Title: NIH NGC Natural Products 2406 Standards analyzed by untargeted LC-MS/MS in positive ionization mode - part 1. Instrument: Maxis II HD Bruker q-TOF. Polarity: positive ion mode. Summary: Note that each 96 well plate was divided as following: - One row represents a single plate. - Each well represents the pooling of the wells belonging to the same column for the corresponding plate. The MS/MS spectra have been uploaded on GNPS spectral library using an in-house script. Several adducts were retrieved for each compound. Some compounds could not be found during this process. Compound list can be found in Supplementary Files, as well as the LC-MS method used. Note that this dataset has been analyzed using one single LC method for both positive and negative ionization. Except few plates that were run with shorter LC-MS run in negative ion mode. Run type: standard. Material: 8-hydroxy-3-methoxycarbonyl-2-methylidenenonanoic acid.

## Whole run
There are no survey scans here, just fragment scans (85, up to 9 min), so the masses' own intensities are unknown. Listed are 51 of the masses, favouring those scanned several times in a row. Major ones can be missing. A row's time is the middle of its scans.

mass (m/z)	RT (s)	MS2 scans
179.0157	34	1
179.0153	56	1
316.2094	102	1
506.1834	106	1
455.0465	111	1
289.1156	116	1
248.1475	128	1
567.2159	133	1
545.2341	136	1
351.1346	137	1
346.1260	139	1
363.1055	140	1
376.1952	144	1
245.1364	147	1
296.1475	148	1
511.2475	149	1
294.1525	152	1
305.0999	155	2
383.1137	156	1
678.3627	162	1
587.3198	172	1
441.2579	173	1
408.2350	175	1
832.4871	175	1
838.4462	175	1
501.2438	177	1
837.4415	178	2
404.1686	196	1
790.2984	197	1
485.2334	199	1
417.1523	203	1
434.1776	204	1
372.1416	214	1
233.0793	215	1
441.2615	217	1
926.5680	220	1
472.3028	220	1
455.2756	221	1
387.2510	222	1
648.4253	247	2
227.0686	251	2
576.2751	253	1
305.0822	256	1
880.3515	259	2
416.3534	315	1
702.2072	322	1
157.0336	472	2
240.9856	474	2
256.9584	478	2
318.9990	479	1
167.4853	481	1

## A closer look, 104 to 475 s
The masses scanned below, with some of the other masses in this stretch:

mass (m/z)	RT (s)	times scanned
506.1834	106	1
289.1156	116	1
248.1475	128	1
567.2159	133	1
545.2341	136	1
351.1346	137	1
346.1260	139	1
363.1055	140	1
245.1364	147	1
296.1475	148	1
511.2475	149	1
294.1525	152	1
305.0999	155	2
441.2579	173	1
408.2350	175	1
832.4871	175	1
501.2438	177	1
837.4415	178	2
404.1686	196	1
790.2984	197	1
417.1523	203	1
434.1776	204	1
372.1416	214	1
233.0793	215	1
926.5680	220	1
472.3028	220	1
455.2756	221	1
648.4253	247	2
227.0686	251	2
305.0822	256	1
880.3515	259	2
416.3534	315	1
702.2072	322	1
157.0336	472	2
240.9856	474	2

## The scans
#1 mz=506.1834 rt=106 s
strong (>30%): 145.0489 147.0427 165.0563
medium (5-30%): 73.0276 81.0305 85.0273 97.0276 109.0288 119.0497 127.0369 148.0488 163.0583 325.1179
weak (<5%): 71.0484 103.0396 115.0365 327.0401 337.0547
Ion C21H32NO13+, likely [M+NH4]+ of C21H28O13; structure open. Class: Cinnamic acids and derivatives.
Candidates for C21H28O13 [M+NH4]+, with the chance of each:
  O=C(C=Cc1ccc(OC2OC(CO)C(O)C(O)C2O)cc1)OC1OC(CO)C(O)C(O)C1O (in silico) 0.20
  none of these 0.80
Peaks:
  m/z 165.0563 C9H9O3+
  m/z 163.0583 C6H11O5+
  m/z 147.0427 C9H7O2+
  m/z 145.0489 C6H9O4+
  m/z 119.0497 C8H7O+
  m/z 109.0288 C6H5O2+
  m/z 97.0276 C5H5O2+
  m/z 85.0273 C4H5O2+
  m/z 73.0276 C3H5O2+
  m/z 71.0484 C4H7O+

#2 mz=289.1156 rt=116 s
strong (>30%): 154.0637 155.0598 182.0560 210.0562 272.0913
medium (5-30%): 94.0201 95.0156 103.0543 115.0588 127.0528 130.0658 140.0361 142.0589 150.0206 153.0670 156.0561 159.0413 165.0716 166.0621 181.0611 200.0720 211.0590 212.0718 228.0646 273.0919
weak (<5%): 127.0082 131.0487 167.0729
Tentatively Penipyridone D, NC(=O)c1cn(CCO)c(C(O)c2ccccc2)cc1=O (C15H16N2O4, [M+H]+).
Candidates for C15H16N2O4 [M+H]+, with the chance of each:
  Penipyridone D, NC(=O)c1cn(CCO)c(C(O)c2ccccc2)cc1=O 0.64
  NC(=O)c1cnc(C(O)c2ccccc2)cc1OCCO 0.05
  none of these 0.31
Peaks:
  m/z 272.0913 C15H14NO4+ (loss of NH3)
  m/z 228.0646 C13H10NO3+ (loss of C2H7NO)
  m/z 212.0718 C13H10NO2+ (loss of C2H7NO2)
  m/z 210.0562 C13H8NO2+
  m/z 200.0720 C12H10NO2+ (loss of C3H7NO2)
  m/z 181.0611 C8H9N2O3+ (loss of C7H8O)
  m/z 165.0716 C13H9+ (loss of C2H8N2O4)
  m/z 159.0413 C5H7N2O4+ (loss of C10H10)
  m/z 155.0598 C10H7N2+ (loss of C5H10O4)
  m/z 154.0637 C11H8N+ (loss of C4H9NO4)
  m/z 153.0670 C7H9N2O2+ (loss of C8H8O2)
  m/z 131.0487 C9H7O+ (loss of C6H10N2O3)
  m/z 130.0658 C9H8N+ (loss of C6H9NO4)
  m/z 127.0528 C10H7+ (loss of C5H10N2O4)
  m/z 103.0543 C8H7+ (loss of C7H10N2O4)

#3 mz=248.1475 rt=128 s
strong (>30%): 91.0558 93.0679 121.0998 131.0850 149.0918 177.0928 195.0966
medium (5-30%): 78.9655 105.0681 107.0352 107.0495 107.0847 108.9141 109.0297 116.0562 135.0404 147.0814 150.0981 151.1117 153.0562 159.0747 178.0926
Ion C11H22NO5+, likely [M+NH4]+ of C11H18O5; structure open.
Peaks:
  m/z 177.0928 C11H13O2+
  m/z 153.0562 C8H9O3+
  m/z 151.1117 C10H15O+
  m/z 147.0814 C10H11O+
  m/z 131.0850 C10H11+
  m/z 121.0998 C9H13+
  m/z 109.0297 C6H5O2+
  m/z 107.0847 C8H11+
  m/z 107.0495 C7H7O+
  m/z 107.0352 C3H7O4+ (loss of C8H15NO)
  m/z 105.0681 C8H9+
  m/z 91.0558 C7H7+

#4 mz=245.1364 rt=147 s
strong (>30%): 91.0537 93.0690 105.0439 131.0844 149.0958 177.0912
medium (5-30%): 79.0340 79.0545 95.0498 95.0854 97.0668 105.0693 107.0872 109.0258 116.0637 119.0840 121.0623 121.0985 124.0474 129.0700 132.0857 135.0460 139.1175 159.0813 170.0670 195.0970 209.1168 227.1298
Ion formula C12H21O5+; adduct and structure open.
Peaks:
  m/z 227.1298 C12H19O4+ (loss of H2O)
  m/z 209.1168 C12H17O3+ (loss of 2 H2O)
  m/z 177.0912 C11H13O2+
  m/z 159.0813 C11H11O+
  m/z 149.0958 C10H13O+
  m/z 131.0844 C10H11+
  m/z 129.0700 C10H9+
  m/z 119.0840 C9H11+
  m/z 107.0872 C8H11+ (loss of C4H10O5)
  m/z 105.0693 C8H9+
  m/z 95.0854 C7H11+ (loss of C5H10O5)
  m/z 95.0498 C6H7O+ (loss of C6H14O4)
  m/z 93.0690 C7H9+ (loss of C5H12O5)
  m/z 91.0537 C7H7+
  m/z 79.0545 C6H7+ (loss of C6H14O5)

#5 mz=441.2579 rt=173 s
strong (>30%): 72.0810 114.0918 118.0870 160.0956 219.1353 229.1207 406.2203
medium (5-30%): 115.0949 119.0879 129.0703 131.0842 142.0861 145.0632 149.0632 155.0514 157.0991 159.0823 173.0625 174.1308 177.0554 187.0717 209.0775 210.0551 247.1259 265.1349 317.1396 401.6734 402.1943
Ion formula probably C22H37N2O7+.
Peaks:
  m/z 406.2203 C22H32NO6+ (loss of H2O + NH3)
  m/z 219.1353 C9H19N2O4+
  m/z 210.0551 C13H8NO2+
  m/z 209.0775 C6H13N2O6+
  m/z 187.0717 C7H11N2O4+
  m/z 177.0554 C10H9O3+
  m/z 160.0956 C7H14NO3+
  m/z 159.0823 C11H11O+
  m/z 145.0632 C10H9O+
  m/z 142.0861 C7H12NO2+
  m/z 131.0842 C10H11+
  m/z 129.0703 C10H9+
  m/z 118.0870 C5H12NO2+
  m/z 114.0918 C6H12NO+
  m/z 72.0810 C4H10N+

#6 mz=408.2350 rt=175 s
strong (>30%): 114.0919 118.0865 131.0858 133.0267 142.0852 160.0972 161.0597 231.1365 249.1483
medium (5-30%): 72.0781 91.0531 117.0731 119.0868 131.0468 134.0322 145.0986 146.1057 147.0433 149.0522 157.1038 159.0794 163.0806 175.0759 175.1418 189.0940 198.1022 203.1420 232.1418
Tentatively Berkedrimane B, CC(=O)NC(C(=O)OC1CCC(C)(C)C2CC=C3C(=O)OCC3(O)C12C)C(C)C (C22H33NO6, [M+H]+).
Candidates for C22H33NO6 [M+H]+, with the chance of each:
  Berkedrimane B, CC(=O)NC(C(=O)OC1CCC(C)(C)C2CC=C3C(=O)OCC3(O)C12C)C(C)C 0.55
  Minioluteumide D, CC(=O)NC(C(=O)OC1CCC(C)(C)C2CC(O)C3=C(COC3=O)C12C)C(C)C 0.06
  Minioluteumide E, CC(=O)NC(C(=O)OC1CC2C(C)(C)CCC(O)C2(C)C2=C1C(=O)OC2)C(C)C 0.04
  none of these 0.35
Peaks:
  m/z 249.1483 C15H21O3+ (loss of C7H13NO3)
  m/z 231.1365 C15H19O2+ (loss of C7H15NO4)
  m/z 203.1420 C14H19O+
  m/z 175.0759 C11H11O2+
  m/z 161.0597 C10H9O2+
  m/z 160.0972 C7H14NO3+
  m/z 159.0794 C11H11O+
  m/z 147.0433 C9H7O2+
  m/z 142.0852 C7H12NO2+
  m/z 133.0267 C8H5O2+
  m/z 131.0858 C10H11+
  m/z 119.0868 C9H11+
  m/z 118.0865 C5H12NO2+
  m/z 114.0919 C6H12NO+
  m/z 91.0531 C7H7+

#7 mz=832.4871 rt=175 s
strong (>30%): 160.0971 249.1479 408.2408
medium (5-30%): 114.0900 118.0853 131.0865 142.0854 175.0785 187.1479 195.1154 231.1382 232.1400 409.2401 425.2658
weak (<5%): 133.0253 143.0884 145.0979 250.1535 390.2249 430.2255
Elutes with scan 6, and the two masses fit one molecule, C22H33NO6, as [M+H]+ there and [2M+NH4]+ here. [2M+NH4]+ of C22H33NO6; a weak lead is Berkedrimane B, CC(=O)NC(C(=O)OC1CCC(C)(C)C2CC=C3C(=O)OCC3(O)C12C)C(C)C or something close to it. Another ion of the same compound would help confirm this.
Peaks:
  m/z 249.1479 C15H21O3+
  m/z 231.1382 C15H19O2+
  m/z 195.1154 C15H15+
  m/z 187.1479 C14H19+
  m/z 160.0971 C7H14NO3+
  m/z 145.0979 C6H13N2O2+
  m/z 142.0854 C7H12NO2+
  m/z 133.0253 C3H5N2O4+
  m/z 131.0865 C10H11+
  m/z 118.0853 C5H12NO2+
  m/z 114.0900 C6H12NO+

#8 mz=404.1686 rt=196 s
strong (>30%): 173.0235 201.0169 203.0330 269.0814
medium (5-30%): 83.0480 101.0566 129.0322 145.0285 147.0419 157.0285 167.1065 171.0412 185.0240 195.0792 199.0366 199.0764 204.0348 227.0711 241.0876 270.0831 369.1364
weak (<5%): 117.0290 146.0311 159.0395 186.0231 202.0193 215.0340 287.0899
Likely CC=C(C)C(=O)OC(COc1c2occc2cc2ccc(=O)oc12)C(C)(C)O or a close isomer (C21H22O7, [M+NH4]+). Class: Coumarins and derivatives.
Candidates for C21H22O7 [M+NH4]+, with the chance of each:
  CC=C(C)C(=O)OC(COc1c2occc2cc2ccc(=O)oc12)C(C)(C)O 0.21
  CC=C(C)C(=O)OC(C)(C)C(O)COc1c2occc2cc2ccc(=O)oc12 0.17
  Heraclenol 2'-O-senecioate, CC(C)=CC(=O)OC(COc1c2occc2cc2ccc(=O)oc12)C(C)(C)O 0.09
  none of these 0.53
Peaks:
  m/z 369.1364 C21H21O6+ (loss of H2O + NH3)
  m/z 269.0814 C16H13O4+ (loss of C5H13NO3)
  m/z 241.0876 C15H13O3+ (loss of C6H13NO4)
  m/z 227.0711 C14H11O3+ (loss of C7H15NO4)
  m/z 203.0330 C11H7O4+
  m/z 199.0764 C13H11O2+
  m/z 195.0792 C14H11O+
  m/z 167.1065 C10H15O2+
  m/z 145.0285 C9H5O2+
  m/z 129.0322 C9H5O+
  m/z 83.0480 C5H7O+

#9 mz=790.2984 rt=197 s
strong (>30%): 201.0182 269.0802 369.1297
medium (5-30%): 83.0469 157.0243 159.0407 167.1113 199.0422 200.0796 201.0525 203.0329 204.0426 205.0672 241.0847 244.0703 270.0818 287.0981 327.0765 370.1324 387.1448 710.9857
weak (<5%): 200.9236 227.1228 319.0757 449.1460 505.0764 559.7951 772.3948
Appears at about the same time as scan 8, and together they fit one molecule, C21H22O7, as [M+NH4]+ there and [2M+NH4]+ here. That would make the ion C42H48NO14+.
Peaks:
  m/z 505.0764 C26H17O11+
  m/z 449.1460 C22H25O10+
  m/z 387.1448 C21H23O7+
  m/z 287.0981 C9H19O10+
  m/z 269.0802 C16H13O4+
  m/z 241.0847 C15H13O3+
  m/z 205.0672 C15H9O+
  m/z 203.0329 C11H7O4+
  m/z 201.0525 C12H9O3+

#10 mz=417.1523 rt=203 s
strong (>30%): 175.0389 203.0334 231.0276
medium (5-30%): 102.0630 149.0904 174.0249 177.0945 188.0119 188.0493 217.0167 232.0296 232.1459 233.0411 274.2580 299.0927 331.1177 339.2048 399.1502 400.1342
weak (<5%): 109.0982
Ion C22H25O8+, likely [M+H]+ of C22H24O8; structure open. Class: Coumarins and derivatives.
Candidates for C22H24O8 [M+H]+, with the chance of each:
  7H-Furo[3,2-g][1]benzopyran, 2-butenoic acid deriv., CC=C(C)C(=O)OC(COc1c2ccoc2c(OC)c2oc(=O)ccc12)C(C)(C)O 0.29
  CC=C(C)C(=O)OC(COc1c2occc2c(OC)c2ccc(=O)oc12)C(C)(C)O 0.14
  none of these 0.57
Peaks:
  m/z 331.1177 C18H19O6+ (loss of C4H6O2)
  m/z 299.0927 C17H15O5+ (loss of C5H10O3)
  m/z 231.0276 C12H7O5+ (loss of C10H18O3)
  m/z 203.0334 C11H7O4+
  m/z 175.0389 C10H7O3+

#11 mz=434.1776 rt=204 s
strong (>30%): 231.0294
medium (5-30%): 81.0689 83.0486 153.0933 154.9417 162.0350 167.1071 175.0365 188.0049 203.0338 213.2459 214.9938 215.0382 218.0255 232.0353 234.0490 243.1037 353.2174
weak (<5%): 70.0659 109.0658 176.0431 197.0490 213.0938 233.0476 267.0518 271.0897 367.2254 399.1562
Comes out with scan 10, and the two masses fit one molecule, C22H24O8, as [M+H]+ there and [M+NH4]+ here. Likely CC=C(C)C(=O)OC(COc1c2occc2c(OC)c2ccc(=O)oc12)C(C)(C)O or a close isomer (C22H24O8, [M+NH4]+). Class: Coumarins and derivatives.
Peaks:
  m/z 243.1037 C15H15O3+ (loss of C7H13NO5)
  m/z 231.0294 C12H7O5+
  m/z 203.0338 C11H7O4+
  m/z 167.1071 C10H15O2+
  m/z 83.0486 C5H7O+
  m/z 81.0689 C6H9+

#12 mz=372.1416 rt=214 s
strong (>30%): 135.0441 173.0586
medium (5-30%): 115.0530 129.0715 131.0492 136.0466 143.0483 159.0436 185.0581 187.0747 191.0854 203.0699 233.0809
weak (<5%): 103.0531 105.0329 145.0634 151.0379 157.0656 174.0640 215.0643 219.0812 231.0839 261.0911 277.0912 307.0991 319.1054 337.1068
[M+NH4]+ of C20H18O6: Sesamin, c1cc2c(cc1C1OCC3C(c4ccc5c(c4)OCO5)OCC13)OCO2, or an isomer much like it.
Candidates for C20H18O6 [M+NH4]+, with the chance of each:
  Sesamin, c1cc2c(cc1C1OCC3C(c4ccc5c(c4)OCO5)OCC13)OCO2 0.22
  c1cc2c(cc1C1OCC3(c4ccc5c(c4)OCO5)COCC13)OCO2 0.03
  none of these 0.75
Peaks:
  m/z 233.0809 C13H13O4+ (loss of C7H9NO2)
  m/z 203.0699 C12H11O3+ (loss of C8H11NO3)
  m/z 191.0854 C15H11+ (loss of C5H11NO6)
  m/z 187.0747 C12H11O2+ (loss of C8H11NO4)
  m/z 185.0581 C12H9O2+ (loss of C8H13NO4)
  m/z 173.0586 C11H9O2+ (loss of C9H13NO4)
  m/z 159.0436 C10H7O2+
  m/z 145.0634 C10H9O+
  m/z 143.0483 C10H7O+
  m/z 135.0441 C8H7O2+
  m/z 131.0492 C9H7O+
  m/z 129.0715 C10H9+
  m/z 115.0530 C9H7+
  m/z 105.0329 C7H5O+
  m/z 103.0531 C8H7+

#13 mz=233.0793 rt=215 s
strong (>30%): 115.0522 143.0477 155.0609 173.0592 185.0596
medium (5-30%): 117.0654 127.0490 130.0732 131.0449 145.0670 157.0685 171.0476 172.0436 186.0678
Ion formula C13H13O4+; adduct and structure open.
Candidates, with the chance of each:
  O=C1CC2Cc3cc4c(cc3CC2O1)OCO4 as [M+H]+ 0.10
  O=C1CCC(C=Cc2ccc3c(c2)OCO3)O1 as [M+H]+ (in silico) 0.09
  Samin, OC1OCC2C(c3ccc4c(c3)OCO4)OCC12 as [M+H-H2O]+ 0.05
  5-(1,3-benzodioxol-5-yl)-3-methylpenta-2,4-dienoic acid, CC(C=Cc1ccc2c(c1)OCO2)=CC(=O)O as [M+H]+ 0.04
  none of these 0.72
Peaks:
  m/z 185.0596 C12H9O2+ (loss of CH4O2)
  m/z 173.0592 C11H9O2+ (loss of C2H4O2)
  m/z 143.0477 C10H7O+ (loss of C3H6O3)

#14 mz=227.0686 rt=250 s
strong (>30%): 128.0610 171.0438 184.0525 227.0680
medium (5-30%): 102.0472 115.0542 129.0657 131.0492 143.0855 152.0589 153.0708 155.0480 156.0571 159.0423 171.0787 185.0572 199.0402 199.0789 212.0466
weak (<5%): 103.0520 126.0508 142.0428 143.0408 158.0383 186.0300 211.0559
Ion formula C14H11O3+; adduct and structure open. Class: Coumarins and derivatives.
Candidates, with the chance of each:
  8-(2-hydroxypropan-2-yl)furo[2,3-h]chromen-2-one, CC(C)(O)c1cc2c(ccc3ccc(=O)oc32)o1 as [M+H-H2O]+ 0.06
  Oroselone, C=C(C)c1cc2c(ccc3ccc(=O)oc32)o1 as [M+H]+ 0.05
  9-prop-2-enylfuro[3,2-g]chromen-7-one, C=CCc1c2occc2cc2ccc(=O)oc12 as [M+H]+ 0.05
  none of these 0.84
Peaks:
  m/z 227.0680 C14H11O3+ (precursor)
  m/z 199.0402 C12H7O3+ (loss of C2H4)
  m/z 171.0787 C12H11O+ (loss of C2O2)
  m/z 171.0438 C11H7O2+ (loss of C3H4O)
  m/z 159.0423 C10H7O2+ (loss of C4H4O)
  m/z 155.0480 C11H7O+ (loss of C3H4O2)
  m/z 153.0708 C12H9+ (loss of C2H2O3)
  m/z 143.0855 C11H11+ (loss of C3O3)
  m/z 131.0492 C9H7O+ (loss of C5H4O2)
  m/z 115.0542 C9H7+ (loss of C5H4O3)

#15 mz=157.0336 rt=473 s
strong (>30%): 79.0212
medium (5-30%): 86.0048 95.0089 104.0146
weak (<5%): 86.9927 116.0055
Ion formula C4H13O2S2+; adduct and structure open.
Peaks:
  m/z 79.0212 C2H7OS+ (loss of C2H6OS)

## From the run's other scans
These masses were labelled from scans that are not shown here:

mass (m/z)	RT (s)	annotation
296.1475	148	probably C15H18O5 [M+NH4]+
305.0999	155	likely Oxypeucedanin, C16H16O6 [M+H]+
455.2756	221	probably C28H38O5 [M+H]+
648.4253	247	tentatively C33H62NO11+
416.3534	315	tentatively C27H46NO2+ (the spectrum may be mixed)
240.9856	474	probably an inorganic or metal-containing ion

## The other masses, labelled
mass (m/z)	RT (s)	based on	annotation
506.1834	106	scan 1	probably C21H28O13 [M+NH4]+
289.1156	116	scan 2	tentatively Penipyridone D, C15H16N2O4 [M+H]+
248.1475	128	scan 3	probably C11H18O5 [M+NH4]+
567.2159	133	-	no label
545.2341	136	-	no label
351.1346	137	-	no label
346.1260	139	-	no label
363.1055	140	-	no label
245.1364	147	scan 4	C12H21O5+
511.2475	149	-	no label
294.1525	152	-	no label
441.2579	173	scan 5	tentatively C22H37N2O7+
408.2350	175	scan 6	tentatively Berkedrimane B, C22H33NO6 [M+H]+
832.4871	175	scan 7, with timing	probably [2M+NH4]+ of the molecule that gives 408.2350 (tentatively Berkedrimane B)
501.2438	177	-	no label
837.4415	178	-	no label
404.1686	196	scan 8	likely CC=C(C)C(=O)OC(COc1c2occc2cc2ccc(=O)oc12)C(C)(C)O or an isomer, C21H22O7 [M+NH4]+
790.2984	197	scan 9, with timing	probably [2M+NH4]+ of the molecule that gives 404.1686 (C21H22O7)
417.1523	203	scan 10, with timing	probably [M+H]+ of the molecule that gives 434.1776 (C22H24O8)
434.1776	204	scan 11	likely CC=C(C)C(=O)OC(COc1c2occc2c(OC)c2ccc(=O)oc12)C(C)(C)O or an isomer, C22H24O8 [M+NH4]+
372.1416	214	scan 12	Sesamin or an isomer, C20H18O6 [M+NH4]+
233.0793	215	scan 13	C13H13O4+
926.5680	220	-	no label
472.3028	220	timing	probably [M+NH4]+ of the molecule that gives 455.2756 (C28H38O5)
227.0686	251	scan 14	C14H11O3+
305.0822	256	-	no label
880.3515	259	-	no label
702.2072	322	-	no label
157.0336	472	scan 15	C4H13O2S2+

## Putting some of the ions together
- At 175 s, 2 masses probably come from one molecule, tentatively Berkedrimane B (C22H33NO6): 408.2350 [M+H]+ and 832.4871 [2M+NH4]+.
- At 196 s, 2 masses probably come from one molecule, likely CC=C(C)C(=O)OC(COc1c2occc2cc2ccc(=O)oc12)C(C)(C)O or an isomer (C21H22O7): 404.1686 [M+NH4]+ and 790.2984 [2M+NH4]+.
- At 204 s, 2 masses probably come from one molecule, likely CC=C(C)C(=O)OC(COc1c2occc2c(OC)c2ccc(=O)oc12)C(C)(C)O or an isomer (C22H24O8): 434.1776 [M+NH4]+ and 417.1523 [M+H]+.
- At 221 s, 2 masses probably come from one molecule, C28H38O5: 455.2756 [M+H]+ and 472.3028 [M+NH4]+.